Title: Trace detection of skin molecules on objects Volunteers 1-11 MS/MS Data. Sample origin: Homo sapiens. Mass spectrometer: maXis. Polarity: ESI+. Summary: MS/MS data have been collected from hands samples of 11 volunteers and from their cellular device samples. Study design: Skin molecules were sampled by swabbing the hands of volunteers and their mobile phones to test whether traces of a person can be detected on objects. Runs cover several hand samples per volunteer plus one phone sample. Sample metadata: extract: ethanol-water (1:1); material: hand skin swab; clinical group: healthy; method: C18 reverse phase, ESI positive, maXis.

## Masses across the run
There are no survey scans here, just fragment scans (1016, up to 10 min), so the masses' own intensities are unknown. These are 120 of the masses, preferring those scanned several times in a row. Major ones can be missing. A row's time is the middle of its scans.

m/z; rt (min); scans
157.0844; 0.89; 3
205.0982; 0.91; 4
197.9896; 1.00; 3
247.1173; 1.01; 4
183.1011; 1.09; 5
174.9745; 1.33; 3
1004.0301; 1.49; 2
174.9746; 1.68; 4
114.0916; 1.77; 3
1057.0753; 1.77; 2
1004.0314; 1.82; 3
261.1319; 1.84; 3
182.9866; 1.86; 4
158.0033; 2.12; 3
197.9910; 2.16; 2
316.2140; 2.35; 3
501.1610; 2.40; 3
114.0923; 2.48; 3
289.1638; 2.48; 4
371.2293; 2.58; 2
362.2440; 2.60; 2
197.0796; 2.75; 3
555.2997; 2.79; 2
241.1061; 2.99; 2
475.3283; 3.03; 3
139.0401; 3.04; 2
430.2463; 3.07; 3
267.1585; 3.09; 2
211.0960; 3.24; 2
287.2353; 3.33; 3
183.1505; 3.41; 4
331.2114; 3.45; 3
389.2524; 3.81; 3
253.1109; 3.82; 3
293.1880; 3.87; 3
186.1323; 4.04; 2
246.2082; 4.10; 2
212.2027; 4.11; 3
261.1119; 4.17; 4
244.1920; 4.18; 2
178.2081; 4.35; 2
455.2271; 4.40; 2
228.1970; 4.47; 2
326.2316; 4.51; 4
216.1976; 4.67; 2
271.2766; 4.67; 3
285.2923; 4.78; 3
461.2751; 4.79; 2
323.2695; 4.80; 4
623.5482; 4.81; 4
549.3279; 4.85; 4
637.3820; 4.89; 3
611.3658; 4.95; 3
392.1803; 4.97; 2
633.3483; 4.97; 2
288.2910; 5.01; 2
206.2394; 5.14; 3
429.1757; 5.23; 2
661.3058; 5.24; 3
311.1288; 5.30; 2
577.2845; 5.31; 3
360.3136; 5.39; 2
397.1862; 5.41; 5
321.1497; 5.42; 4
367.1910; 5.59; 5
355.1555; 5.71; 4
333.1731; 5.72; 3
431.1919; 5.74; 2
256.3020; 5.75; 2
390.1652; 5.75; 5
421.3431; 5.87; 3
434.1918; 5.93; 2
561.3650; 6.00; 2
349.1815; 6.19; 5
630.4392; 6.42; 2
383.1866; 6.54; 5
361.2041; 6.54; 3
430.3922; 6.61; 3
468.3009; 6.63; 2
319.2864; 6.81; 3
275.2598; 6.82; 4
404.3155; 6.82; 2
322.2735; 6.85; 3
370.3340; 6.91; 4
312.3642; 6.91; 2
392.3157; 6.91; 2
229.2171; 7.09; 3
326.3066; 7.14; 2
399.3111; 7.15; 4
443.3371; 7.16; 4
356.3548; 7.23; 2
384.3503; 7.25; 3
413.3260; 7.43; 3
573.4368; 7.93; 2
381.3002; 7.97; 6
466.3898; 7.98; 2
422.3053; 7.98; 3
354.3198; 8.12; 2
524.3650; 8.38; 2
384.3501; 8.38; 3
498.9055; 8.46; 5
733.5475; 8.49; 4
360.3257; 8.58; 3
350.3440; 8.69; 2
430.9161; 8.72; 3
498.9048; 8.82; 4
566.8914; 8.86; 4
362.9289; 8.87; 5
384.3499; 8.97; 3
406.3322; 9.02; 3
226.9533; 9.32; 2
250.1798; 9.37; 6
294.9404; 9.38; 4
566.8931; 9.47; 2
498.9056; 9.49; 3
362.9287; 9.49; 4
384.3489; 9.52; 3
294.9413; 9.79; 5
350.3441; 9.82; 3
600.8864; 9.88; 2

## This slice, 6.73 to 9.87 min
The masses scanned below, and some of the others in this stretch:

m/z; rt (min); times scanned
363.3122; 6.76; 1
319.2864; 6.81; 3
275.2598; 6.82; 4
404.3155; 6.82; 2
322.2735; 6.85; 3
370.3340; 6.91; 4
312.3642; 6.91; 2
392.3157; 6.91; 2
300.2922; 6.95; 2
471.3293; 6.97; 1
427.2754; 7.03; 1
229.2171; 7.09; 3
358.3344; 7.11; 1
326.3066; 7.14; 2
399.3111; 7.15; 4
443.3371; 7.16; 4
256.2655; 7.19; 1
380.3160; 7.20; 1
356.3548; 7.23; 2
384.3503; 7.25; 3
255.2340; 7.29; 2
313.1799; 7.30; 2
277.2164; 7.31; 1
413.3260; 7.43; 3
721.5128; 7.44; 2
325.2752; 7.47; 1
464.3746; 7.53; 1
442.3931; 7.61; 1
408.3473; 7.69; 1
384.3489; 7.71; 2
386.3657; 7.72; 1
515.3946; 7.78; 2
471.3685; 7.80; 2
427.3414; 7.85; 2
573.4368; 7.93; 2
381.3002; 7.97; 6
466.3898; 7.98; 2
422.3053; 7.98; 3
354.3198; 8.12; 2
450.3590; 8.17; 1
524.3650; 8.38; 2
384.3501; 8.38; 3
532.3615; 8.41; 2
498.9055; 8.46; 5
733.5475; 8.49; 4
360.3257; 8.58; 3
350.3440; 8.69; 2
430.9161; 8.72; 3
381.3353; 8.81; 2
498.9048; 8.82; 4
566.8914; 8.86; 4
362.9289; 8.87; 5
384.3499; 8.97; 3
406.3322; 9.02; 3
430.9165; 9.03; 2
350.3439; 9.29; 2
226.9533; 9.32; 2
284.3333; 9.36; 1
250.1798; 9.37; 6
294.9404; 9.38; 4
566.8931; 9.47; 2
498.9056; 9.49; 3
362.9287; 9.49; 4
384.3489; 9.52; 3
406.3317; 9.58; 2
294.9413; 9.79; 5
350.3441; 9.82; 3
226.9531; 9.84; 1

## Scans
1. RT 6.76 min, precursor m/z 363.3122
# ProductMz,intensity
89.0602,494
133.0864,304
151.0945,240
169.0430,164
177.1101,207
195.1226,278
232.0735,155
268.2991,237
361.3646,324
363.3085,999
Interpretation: [M+H]+ of C20H42O5; a weak lead is 3,6,9,12-Tetraoxatetracosan-1-ol, CCCCCCCCCCCCOCCOCCOCCOCCO or something close to it.

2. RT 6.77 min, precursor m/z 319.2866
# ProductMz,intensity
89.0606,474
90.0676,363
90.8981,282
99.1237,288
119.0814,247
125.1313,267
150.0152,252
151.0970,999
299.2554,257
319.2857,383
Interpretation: Likely formula C18H38O4 ([M+H]+, ion C18H39O4+).

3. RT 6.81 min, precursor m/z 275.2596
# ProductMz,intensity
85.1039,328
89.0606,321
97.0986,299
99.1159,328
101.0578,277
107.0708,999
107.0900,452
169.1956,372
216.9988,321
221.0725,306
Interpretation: Ion formula probably C16H35O3+.

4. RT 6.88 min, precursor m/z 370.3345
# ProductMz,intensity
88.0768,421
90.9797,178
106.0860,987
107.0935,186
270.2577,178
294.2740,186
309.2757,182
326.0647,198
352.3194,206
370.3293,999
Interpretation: Ion formula C22H44NO3+; adduct and structure open.

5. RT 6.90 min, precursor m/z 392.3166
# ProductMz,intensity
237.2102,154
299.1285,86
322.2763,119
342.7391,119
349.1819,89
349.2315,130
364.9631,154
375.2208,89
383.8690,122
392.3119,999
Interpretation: Ion formula C22H43NNaO3+; adduct and structure open. This ion alone may not settle the call.

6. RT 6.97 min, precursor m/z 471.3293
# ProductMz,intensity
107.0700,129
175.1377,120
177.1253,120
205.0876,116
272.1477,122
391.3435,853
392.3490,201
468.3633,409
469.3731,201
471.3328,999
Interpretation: No annotation.

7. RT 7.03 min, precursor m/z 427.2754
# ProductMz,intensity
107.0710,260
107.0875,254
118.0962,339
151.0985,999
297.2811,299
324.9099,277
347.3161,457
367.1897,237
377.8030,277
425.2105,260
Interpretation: Mass differences fit SO3 to 347.3161.

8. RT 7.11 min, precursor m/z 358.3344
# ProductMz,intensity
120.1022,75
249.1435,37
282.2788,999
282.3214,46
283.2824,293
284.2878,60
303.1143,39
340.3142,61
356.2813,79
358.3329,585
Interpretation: Ion formula probably C21H44NO3+.
Peaks:
- 358.3329 precursor
- 282.2788 C18H36NO+ loss of C3H8O2
- 120.1022 C5H14NO2+

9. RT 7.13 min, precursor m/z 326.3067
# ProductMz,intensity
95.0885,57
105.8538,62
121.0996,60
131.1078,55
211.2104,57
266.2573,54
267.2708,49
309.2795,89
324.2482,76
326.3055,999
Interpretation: Ion formula probably C20H40NO2+.

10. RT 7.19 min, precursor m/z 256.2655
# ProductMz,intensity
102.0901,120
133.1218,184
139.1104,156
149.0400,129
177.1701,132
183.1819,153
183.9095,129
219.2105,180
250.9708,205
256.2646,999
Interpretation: Ion formula probably C16H34NO+. The call may need more than this one scan.

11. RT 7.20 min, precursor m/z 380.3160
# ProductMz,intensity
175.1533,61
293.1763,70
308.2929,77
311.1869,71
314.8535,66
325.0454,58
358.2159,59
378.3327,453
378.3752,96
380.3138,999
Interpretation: Ion formula probably C21H43NNaO3+. This ion alone may not settle the call.

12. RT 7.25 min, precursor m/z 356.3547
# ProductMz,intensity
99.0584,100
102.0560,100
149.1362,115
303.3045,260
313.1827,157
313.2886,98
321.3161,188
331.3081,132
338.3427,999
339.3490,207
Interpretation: Ion formula C22H46NO2+; adduct and structure open.
Peaks:
- 338.3427 C22H44NO+ loss of H2O
- 321.3161 C22H41O+ loss of H2O + NH3
- 303.3045 C22H39+ loss of 2 H2O + NH3
- 102.0560 C4H8NO2+

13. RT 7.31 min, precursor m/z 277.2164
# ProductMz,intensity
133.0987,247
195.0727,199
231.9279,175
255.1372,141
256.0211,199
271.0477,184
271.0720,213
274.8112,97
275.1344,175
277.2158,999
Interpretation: Ion formula C16H30NaO2+; adduct and structure open. This ion alone may not settle the call.

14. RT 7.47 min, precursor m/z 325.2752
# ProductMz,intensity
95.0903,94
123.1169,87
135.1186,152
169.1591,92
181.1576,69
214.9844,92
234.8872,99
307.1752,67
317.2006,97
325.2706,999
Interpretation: Not annotated.

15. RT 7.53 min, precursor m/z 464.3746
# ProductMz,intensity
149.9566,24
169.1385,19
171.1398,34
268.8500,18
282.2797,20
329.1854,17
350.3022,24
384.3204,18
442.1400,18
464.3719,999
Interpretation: Ion formula probably C26H51NNaO4+. This ion alone may not settle the call.

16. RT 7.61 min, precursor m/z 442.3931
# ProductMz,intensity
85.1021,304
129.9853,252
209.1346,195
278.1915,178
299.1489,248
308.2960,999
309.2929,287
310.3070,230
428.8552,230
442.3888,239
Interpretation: Ion formula probably C26H52NO4+.

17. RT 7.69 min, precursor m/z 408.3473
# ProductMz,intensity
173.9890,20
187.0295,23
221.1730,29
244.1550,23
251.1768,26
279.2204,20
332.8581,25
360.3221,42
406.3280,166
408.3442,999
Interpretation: Ion formula probably C23H47NNaO3+. This ion alone may not settle the call.

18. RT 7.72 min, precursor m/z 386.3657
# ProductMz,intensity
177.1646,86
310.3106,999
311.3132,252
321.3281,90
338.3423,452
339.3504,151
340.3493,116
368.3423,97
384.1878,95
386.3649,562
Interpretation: Ion formula C23H48NO3+; adduct and structure open.
Peaks:
- 386.3649 precursor
- 338.3423 C22H44NO+ loss of CH4O2
- 310.3106 C20H40NO+ loss of C3H8O2
- 177.1646 C13H21+

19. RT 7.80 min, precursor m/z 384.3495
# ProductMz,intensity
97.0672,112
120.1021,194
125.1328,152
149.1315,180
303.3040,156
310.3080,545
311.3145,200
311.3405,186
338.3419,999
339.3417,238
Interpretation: Ion formula C23H46NO3+; adduct and structure open.
Peaks:
- 338.3419 C22H44NO+ loss of CH2O2
- 303.3040 C22H39+
- 149.1315 C11H17+
- 125.1328 C9H17+
- 120.1021 C5H14NO2+

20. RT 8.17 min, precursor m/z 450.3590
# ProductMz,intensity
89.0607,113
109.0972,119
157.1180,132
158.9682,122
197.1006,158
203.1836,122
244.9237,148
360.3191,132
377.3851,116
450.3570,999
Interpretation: Ion formula probably C27H48NO4+. A better scan would help confirm this.

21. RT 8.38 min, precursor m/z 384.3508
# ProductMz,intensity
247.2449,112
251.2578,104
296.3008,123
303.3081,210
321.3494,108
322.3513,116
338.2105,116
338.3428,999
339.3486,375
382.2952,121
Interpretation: Ion formula C23H46NO3+; adduct and structure open.
Peaks:
- 338.3428 C22H44NO+ loss of CH2O2

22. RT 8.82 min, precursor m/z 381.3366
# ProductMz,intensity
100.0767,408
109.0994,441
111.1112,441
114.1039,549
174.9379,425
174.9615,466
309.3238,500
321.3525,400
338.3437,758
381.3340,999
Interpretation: Unassigned.

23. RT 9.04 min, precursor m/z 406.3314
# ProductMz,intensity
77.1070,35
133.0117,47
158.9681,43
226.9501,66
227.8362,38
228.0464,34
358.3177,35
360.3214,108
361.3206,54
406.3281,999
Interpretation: Ion formula C23H45NNaO3+; adduct and structure open. This ion alone may not settle the call.

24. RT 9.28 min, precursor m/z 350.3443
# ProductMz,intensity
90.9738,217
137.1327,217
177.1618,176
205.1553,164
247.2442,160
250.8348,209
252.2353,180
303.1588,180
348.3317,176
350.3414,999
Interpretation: No annotation.

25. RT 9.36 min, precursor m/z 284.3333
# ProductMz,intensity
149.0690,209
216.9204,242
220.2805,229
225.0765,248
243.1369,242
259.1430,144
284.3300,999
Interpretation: Ion formula probably C19H42N+.

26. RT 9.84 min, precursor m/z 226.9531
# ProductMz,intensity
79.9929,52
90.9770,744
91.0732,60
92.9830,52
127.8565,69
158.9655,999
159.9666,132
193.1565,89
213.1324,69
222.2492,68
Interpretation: Reads as salt cluster ion.

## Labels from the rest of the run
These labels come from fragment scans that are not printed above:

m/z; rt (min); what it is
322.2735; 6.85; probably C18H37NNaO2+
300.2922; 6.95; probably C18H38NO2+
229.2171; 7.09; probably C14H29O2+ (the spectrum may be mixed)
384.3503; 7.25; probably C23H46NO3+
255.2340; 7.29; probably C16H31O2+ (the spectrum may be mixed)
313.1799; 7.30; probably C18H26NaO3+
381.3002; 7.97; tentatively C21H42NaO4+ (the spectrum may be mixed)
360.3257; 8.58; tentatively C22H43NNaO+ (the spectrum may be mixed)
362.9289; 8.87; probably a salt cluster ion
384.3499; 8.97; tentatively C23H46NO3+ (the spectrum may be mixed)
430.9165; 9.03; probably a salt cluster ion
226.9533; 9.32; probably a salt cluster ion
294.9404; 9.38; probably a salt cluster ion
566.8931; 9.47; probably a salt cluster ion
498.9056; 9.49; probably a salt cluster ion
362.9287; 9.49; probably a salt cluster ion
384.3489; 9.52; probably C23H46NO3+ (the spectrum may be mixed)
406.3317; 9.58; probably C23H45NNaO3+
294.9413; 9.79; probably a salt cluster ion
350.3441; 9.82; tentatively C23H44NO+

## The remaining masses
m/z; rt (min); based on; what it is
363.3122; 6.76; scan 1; tentatively 3,6,9,12-Tetraoxatetracosan-1-ol or an isomer, C20H42O5 [M+H]+, usually a lab contaminant
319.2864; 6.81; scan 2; probably C18H38O4 [M+H]+
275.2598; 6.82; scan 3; tentatively C16H35O3+
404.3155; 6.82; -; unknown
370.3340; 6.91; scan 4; probably C22H44NO3+
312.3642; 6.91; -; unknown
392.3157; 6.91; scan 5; probably C22H43NNaO3+
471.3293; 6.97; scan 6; unknown
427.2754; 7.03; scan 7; unknown
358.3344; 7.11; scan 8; tentatively C21H44NO3+
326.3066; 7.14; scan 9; tentatively C20H40NO2+
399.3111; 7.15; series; probably a PEG-type polymer or detergent, in a series 44.026 Da apart in neutral mass
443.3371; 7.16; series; probably a PEG-type polymer or detergent, in a series 44.026 Da apart in neutral mass
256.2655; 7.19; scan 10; tentatively C16H34NO+
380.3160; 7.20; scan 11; tentatively C21H43NNaO3+
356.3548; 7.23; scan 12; C22H46NO2+
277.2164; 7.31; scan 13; probably C16H30NaO2+
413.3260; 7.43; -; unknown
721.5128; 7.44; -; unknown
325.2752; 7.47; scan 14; unknown
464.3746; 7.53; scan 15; tentatively C26H51NNaO4+
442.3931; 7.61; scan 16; tentatively C26H52NO4+
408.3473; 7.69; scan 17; tentatively C23H47NNaO3+
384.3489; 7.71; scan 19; C23H46NO3+
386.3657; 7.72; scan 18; C23H48NO3+
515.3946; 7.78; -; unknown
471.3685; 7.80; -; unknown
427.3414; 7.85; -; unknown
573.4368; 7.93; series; probably a PEG-type polymer or detergent, in a series 44.026 Da apart in neutral mass
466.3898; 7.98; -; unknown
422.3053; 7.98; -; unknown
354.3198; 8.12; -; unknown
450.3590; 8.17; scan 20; tentatively C27H48NO4+
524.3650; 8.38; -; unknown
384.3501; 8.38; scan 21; C23H46NO3+
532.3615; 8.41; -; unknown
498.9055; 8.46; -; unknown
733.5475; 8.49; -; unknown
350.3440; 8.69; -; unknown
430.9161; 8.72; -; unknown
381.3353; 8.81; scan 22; unknown
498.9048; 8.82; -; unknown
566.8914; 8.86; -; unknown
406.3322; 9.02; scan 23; probably C23H45NNaO3+
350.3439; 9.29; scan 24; unknown
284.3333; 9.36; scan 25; tentatively C19H42N+
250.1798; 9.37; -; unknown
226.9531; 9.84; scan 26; probably a salt cluster ion